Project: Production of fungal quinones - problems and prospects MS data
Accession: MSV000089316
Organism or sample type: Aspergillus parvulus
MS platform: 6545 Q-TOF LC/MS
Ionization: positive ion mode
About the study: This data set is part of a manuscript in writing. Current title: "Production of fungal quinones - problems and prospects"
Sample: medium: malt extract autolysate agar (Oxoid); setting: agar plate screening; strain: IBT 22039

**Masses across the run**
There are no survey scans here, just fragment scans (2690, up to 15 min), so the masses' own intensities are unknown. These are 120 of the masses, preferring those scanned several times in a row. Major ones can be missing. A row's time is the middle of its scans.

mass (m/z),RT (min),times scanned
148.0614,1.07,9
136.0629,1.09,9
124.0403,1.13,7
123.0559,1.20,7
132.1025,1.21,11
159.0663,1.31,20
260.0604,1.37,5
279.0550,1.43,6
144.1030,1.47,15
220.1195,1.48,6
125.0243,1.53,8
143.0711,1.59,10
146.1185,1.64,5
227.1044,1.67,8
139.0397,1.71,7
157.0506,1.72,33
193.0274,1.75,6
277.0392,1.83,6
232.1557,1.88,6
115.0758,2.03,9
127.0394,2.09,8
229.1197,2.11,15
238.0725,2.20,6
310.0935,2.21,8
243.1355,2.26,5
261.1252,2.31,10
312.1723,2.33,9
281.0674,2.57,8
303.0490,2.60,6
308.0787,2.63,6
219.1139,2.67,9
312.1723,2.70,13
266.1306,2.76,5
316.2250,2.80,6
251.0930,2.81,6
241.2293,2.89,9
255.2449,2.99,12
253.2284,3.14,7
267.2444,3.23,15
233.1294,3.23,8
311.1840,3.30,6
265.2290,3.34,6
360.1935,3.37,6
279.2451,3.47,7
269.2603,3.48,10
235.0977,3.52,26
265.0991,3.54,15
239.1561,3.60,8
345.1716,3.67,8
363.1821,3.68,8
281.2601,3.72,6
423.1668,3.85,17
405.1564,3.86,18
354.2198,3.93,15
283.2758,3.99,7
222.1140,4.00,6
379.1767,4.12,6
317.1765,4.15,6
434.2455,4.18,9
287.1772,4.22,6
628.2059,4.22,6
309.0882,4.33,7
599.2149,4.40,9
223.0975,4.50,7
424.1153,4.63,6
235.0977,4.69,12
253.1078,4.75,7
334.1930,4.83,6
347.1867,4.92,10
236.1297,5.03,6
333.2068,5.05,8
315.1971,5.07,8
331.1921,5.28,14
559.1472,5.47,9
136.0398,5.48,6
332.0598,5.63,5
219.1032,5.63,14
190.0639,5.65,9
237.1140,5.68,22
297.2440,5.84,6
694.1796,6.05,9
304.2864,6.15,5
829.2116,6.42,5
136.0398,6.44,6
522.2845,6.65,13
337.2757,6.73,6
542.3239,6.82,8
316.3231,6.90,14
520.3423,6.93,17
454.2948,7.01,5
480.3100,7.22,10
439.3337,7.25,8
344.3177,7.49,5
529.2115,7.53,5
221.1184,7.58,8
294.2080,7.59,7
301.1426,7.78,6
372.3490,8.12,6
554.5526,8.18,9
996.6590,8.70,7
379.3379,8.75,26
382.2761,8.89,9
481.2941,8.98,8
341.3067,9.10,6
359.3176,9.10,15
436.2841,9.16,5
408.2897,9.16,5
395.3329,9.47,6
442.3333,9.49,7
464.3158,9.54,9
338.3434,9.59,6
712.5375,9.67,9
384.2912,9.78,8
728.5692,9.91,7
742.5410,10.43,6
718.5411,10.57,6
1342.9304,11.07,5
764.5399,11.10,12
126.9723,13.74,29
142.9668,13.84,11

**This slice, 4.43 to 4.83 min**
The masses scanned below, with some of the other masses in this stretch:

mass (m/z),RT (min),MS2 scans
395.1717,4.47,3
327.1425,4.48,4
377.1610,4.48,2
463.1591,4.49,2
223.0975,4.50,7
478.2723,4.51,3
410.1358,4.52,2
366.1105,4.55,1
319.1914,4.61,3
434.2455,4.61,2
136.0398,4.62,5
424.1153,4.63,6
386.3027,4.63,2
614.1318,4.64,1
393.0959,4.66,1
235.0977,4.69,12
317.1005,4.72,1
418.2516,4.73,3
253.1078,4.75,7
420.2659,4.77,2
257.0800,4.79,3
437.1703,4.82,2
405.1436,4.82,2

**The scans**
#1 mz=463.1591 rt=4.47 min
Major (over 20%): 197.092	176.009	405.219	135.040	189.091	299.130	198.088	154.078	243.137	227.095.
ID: Best ion formula, uncertain: C21H28NaO10+. This ion alone may not settle the call.
Fragment ions:
- 135.040: C6H8NaO2+
- 197.092: C12H14NaO+
- 198.088: C10H14O4+•
- 243.137: C16H19O2+
- 299.130: C11H23O9+

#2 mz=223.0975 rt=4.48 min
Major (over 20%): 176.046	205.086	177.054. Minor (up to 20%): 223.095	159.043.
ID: Likely formula C12H14O4 ([M+H]+, ion C12H15O4+).
Fragment ions:
- 159.043: C10H7O2+
- 176.046: C10H8O3+•
- 177.054: C10H9O3+
- 205.086: C12H13O3+
- 223.095: C12H15O4+ precursor

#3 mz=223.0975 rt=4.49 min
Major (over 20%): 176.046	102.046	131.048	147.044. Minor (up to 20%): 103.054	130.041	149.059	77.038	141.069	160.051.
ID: Likely formula C12H14O4 ([M+H]+, ion C12H15O4+).
Fragment ions:
- 77.038: C6H5+
- 102.046: C8H6+•
- 103.054: C8H7+
- 130.041: C9H6O+•
- 131.048: C9H7O+
- 141.069: C11H9+
- 147.044: C9H7O2+
- 149.059: C9H9O2+
- 176.046: C10H8O3+•

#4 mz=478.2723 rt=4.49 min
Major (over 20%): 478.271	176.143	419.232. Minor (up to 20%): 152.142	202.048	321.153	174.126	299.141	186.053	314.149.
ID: Small ions: 152.142 C10H18N+.

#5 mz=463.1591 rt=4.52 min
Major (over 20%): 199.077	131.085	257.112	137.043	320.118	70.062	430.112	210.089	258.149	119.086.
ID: Best ion formula, uncertain: C21H28NaO10+. This ion alone may not settle the call.

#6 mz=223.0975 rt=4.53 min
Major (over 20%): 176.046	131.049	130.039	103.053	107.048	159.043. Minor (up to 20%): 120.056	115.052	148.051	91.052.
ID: Likely formula C12H14O4 ([M+H]+, ion C12H15O4+).
Fragment ions:
- 103.053: C8H7+
- 107.048: C7H7O+
- 120.056: C8H8O+•
- 131.049: C9H7O+
- 148.051: C9H8O2+•
- 159.043: C10H7O2+
- 176.046: C10H8O3+•

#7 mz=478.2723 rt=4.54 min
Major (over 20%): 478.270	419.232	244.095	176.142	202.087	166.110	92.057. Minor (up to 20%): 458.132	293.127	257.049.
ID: Best ion formula, uncertain: C28H36N3O4+.
Candidates for C28H35N3O4 [M+H]+, with the chance of each:
- Marcfortine A, CN1C(=O)C23CCCCN2CC12CC1(C(=O)Nc4c1ccc1c4OC=CC(C)(C)O1)C(C)(C)C2C3 0.19
- CC1CCN2CC34CC5(C(=O)Nc6c5ccc5c6C(=O)CC(C)(C)O5)C(C)(C)C3CC12C(=O)N4C 0.05
- none of these 0.76
Fragment ions:
- 166.110: C9H14N2O+•
- 176.142: C12H18N+
- 244.095: C14H14NO3+
- 293.127: C18H17N2O2+
- 419.232: C26H31N2O3+
- 478.270: C28H36N3O4+ precursor

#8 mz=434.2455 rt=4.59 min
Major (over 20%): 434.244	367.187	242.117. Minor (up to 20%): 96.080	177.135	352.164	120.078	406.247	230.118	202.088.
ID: Neutral losses: CO to 406.247. Small ions: 96.080 C6H10N+.

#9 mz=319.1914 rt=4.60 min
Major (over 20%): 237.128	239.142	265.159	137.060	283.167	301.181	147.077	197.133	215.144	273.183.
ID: Likely formula C19H26O4 ([M+H]+, ion C19H27O4+).
Candidates for C19H26O4 [M+H]+, with the chance of each:
- CC12CCC(=O)C=C1C(O)CC1C2C(=O)CC2(C)C(O)CCC12 0.05
- CC12CC(O)C3C(CCC4=CC(=O)CC(O)C43C)C1CCC2=O 0.05
- none of these 0.90
Fragment ions:
- 137.060: C8H9O2+
- 239.142: C17H19O+
- 265.159: C19H21O+
- 273.183: C18H25O2+
- 283.167: C19H23O2+

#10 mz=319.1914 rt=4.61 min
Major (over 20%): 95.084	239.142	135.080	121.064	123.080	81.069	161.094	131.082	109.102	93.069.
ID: Small ions: 95.084 C7H11+, 93.069 C7H9+, 81.069 C6H9+.

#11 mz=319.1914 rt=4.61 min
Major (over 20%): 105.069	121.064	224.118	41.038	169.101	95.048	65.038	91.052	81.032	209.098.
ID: Likely formula C19H26O4 ([M+H]+, ion C19H27O4+).
Fragment ions:
- 41.038: C3H5+
- 65.038: C5H5+
- 81.032: C5H5O+
- 95.048: C6H7O+
- 105.069: C8H9+
- 121.064: C8H9O+
- 169.101: C13H13+
- 224.118: C16H16O+•

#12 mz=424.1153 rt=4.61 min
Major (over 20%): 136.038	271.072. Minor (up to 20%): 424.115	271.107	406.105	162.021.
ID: Ranked ion formulas (unconfirmed): C14H23N3O10P+, score 0.09.

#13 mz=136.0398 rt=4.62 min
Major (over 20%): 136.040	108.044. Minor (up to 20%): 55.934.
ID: Likely formula C7H5NO2 ([M+H]+, ion C7H6NO2+).
Candidates for C7H5NO2 [M+H]+, with the chance of each:
- pyridine-2,3-dicarbaldehyde, O=Cc1cccnc1C=O 0.06
- furo[3,4-c]pyridin-3-ol, Oc1occ2ccncc12 0.04
- none of these 0.90
Fragment ions:
- 108.044: C6H6NO+
- 136.040: C7H6NO2+ precursor

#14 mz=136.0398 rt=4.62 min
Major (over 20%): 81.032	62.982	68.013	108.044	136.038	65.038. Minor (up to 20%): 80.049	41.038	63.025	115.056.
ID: The ion is C7H6NO2+.
Fragment ions:
- 65.038: C5H5+
- 68.013: C3H2NO+
- 80.049: C5H6N+
- 81.032: C5H5O+
- 108.044: C6H6NO+
- 136.038: C7H6NO2+ precursor

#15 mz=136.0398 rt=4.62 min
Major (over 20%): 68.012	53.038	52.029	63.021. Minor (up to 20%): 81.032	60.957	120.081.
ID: Likely formula C7H5NO2 ([M+H]+, ion C7H6NO2+).
Fragment ions:
- 53.038: C4H5+
- 68.012: C3H2NO+
- 81.032: C5H5O+

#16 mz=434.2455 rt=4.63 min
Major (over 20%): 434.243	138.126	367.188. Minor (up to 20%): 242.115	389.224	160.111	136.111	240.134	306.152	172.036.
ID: Small ions: 160.111 C11H14N+, 138.126 C9H16N+, 136.111 C9H14N+.

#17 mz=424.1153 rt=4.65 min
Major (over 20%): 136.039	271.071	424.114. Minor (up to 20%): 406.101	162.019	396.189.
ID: Ranked ion formulas (unconfirmed): C18H24ClNNaO7+, score 0.11.

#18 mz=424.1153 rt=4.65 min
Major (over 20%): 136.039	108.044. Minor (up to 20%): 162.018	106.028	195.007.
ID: Ranked ion formulas (unconfirmed): C21H18N3O7+, score 0.09.

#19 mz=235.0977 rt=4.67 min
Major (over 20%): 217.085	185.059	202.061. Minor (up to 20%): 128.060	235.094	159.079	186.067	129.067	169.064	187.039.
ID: Likely formula C13H14O4 ([M+H]+, ion C13H15O4+).
Fragment ions:
- 159.079: C11H11O+
- 169.064: C12H9O+
- 185.059: C12H9O2+
- 186.067: C12H10O2+•
- 202.061: C12H10O3+•
- 217.085: C13H13O3+
- 235.094: C13H15O4+ precursor

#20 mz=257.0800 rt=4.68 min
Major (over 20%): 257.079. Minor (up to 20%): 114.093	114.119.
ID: Best ion formula, uncertain: C13H14NaO4+. This scan alone may not settle the call.

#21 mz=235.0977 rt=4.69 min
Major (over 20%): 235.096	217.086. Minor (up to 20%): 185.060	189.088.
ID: The ion is C13H15O4+.
Fragment ions:
- 185.060: C12H9O2+
- 217.086: C13H13O3+
- 235.096: C13H15O4+ precursor

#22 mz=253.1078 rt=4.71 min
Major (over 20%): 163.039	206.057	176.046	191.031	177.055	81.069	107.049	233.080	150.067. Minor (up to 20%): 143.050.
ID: Likely formula C13H16O5 ([M+H]+, ion C13H17O5+).
Fragment ions:
- 81.069: C6H9+
- 107.049: C7H7O+
- 150.067: C9H10O2+•
- 163.039: C9H7O3+
- 176.046: C10H8O3+•
- 206.057: C11H10O4+•

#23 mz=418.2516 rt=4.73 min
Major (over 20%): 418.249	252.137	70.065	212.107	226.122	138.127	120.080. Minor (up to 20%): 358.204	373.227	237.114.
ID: Best ion formula, uncertain: C26H32N3O2+.
Fragment ions:
- 70.065: C4H8N+
- 120.080: C8H10N+
- 138.127: C9H16N+
- 212.107: C14H14NO+
- 226.122: C15H16NO+
- 237.114: C16H15NO+•
- 252.137: C17H18NO+
- 373.227: C25H29N2O+
- 418.249: C26H32N3O2+ precursor

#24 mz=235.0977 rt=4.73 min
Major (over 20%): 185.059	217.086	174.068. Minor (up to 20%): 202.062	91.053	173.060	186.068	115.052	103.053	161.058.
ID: Likely formula C13H14O4 ([M+H]+, ion C13H15O4+).
Fragment ions:
- 91.053: C7H7+
- 103.053: C8H7+
- 161.058: C10H9O2+
- 173.060: C11H9O2+
- 185.059: C12H9O2+
- 186.068: C12H10O2+•
- 202.062: C12H10O3+•

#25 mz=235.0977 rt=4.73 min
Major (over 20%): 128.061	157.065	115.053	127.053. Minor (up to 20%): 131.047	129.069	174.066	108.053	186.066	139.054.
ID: The ion is C13H15O4+.
Fragment ions:
- 115.053: C9H7+
- 127.053: C10H7+
- 128.061: C10H8+•
- 129.069: C10H9+
- 139.054: C11H7+
- 157.065: C11H9O+
- 174.066: C11H10O2+•

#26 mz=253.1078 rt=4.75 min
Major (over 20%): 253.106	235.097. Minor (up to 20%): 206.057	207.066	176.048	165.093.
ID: Likely formula C13H16O5 ([M+H]+, ion C13H17O5+).
Fragment ions:
- 206.057: C11H10O4+•
- 235.097: C13H15O4+
- 253.106: C13H17O5+ precursor

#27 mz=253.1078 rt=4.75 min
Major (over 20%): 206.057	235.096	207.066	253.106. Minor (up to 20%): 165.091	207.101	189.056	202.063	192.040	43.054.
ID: Likely formula C13H16O5 ([M+H]+, ion C13H17O5+).
Fragment ions:
- 43.054: C3H7+
- 206.057: C11H10O4+•
- 207.101: C12H15O3+
- 235.096: C13H15O4+
- 253.106: C13H17O5+ precursor

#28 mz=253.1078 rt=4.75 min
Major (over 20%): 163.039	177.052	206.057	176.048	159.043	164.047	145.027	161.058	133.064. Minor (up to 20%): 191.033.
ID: Likely formula C13H16O5 ([M+H]+, ion C13H17O5+).
Candidates for C13H16O5 [M+H]+, with the chance of each:
- Methyl 3,4,5-trimethoxycinnamate, COC(=O)C=Cc1cc(OC)c(OC)c(OC)c1 0.17
- Sporulactone B, COc1cc(OC)c2c(c1C)C(C)(OC)OC2=O 0.04
- none of these 0.79
Fragment ions:
- 133.064: C9H9O+
- 159.043: C10H7O2+
- 161.058: C10H9O2+
- 163.039: C9H7O3+
- 164.047: C9H8O3+•
- 177.052: C10H9O3+
- 191.033: C10H7O4+
- 206.057: C11H10O4+•

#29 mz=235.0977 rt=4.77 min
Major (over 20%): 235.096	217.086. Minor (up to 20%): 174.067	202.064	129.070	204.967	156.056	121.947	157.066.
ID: The ion is C13H15O4+.
Fragment ions:
- 129.070: C10H9+
- 174.067: C11H10O2+•
- 217.086: C13H13O3+
- 235.096: C13H15O4+ precursor

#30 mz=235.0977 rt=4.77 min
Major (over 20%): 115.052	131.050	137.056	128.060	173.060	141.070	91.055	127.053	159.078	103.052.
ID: The ion is C13H15O4+. This scan alone may not settle the call.

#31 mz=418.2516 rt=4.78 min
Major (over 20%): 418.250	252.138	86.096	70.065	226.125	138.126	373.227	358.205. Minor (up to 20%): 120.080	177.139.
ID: Neutral losses: CH3NO to 373.227. Small ions: 120.080 C8H10N+, 86.096 C5H12N+, 70.065 C4H8N+. Possible markers: 120.080 (phenylalanine immonium), 86.096 (leucine or isoleucine immonium), 70.065 (proline immonium).

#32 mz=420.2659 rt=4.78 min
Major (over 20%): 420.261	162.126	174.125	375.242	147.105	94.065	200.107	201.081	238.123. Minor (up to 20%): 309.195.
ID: Small ions: 162.126 C11H16N+, 94.065 C6H8N+.

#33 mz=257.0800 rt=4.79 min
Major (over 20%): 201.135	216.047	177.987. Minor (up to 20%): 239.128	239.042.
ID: Best ion formula, uncertain: C13H14NaO4+. This scan alone may not settle the call.

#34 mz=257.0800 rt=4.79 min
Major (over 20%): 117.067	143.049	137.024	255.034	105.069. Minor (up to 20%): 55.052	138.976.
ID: Best ion formula, uncertain: C13H14NaO4+.
Fragment ions:
- 105.069: C8H9+
- 143.049: C10H7O+

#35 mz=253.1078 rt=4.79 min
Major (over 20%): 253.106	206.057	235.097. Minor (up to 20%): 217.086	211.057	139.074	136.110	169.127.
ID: Likely formula C13H16O5 ([M+H]+, ion C13H17O5+).
Fragment ions:
- 139.074: C8H11O2+
- 206.057: C11H10O4+•
- 211.057: C10H11O5+
- 217.086: C13H13O3+
- 253.106: C13H17O5+ precursor

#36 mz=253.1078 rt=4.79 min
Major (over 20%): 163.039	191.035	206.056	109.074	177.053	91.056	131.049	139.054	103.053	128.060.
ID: The ion is C13H17O5+. This scan alone may not settle the call.

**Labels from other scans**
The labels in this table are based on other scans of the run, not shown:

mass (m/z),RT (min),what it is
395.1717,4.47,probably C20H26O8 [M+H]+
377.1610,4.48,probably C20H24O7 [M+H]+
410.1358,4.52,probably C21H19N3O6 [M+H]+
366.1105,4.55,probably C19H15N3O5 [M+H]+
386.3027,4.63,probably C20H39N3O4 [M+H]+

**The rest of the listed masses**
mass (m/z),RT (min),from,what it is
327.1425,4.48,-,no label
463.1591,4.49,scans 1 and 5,tentatively C21H28NaO10+
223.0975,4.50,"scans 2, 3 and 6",probably C12H14O4 [M+H]+
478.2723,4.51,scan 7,tentatively C28H36N3O4+
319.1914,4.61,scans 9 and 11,probably C19H26O4 [M+H]+
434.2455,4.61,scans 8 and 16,no label
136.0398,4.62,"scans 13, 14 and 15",probably C7H5NO2 [M+H]+
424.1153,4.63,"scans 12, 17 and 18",no label
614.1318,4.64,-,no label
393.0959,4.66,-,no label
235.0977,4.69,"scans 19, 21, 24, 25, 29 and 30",probably C13H14O4 [M+H]+
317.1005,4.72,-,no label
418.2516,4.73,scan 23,tentatively C26H32N3O2+
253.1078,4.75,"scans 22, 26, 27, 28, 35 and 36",probably C13H16O5 [M+H]+
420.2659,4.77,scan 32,no label
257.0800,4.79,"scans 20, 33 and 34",tentatively C13H14NaO4+
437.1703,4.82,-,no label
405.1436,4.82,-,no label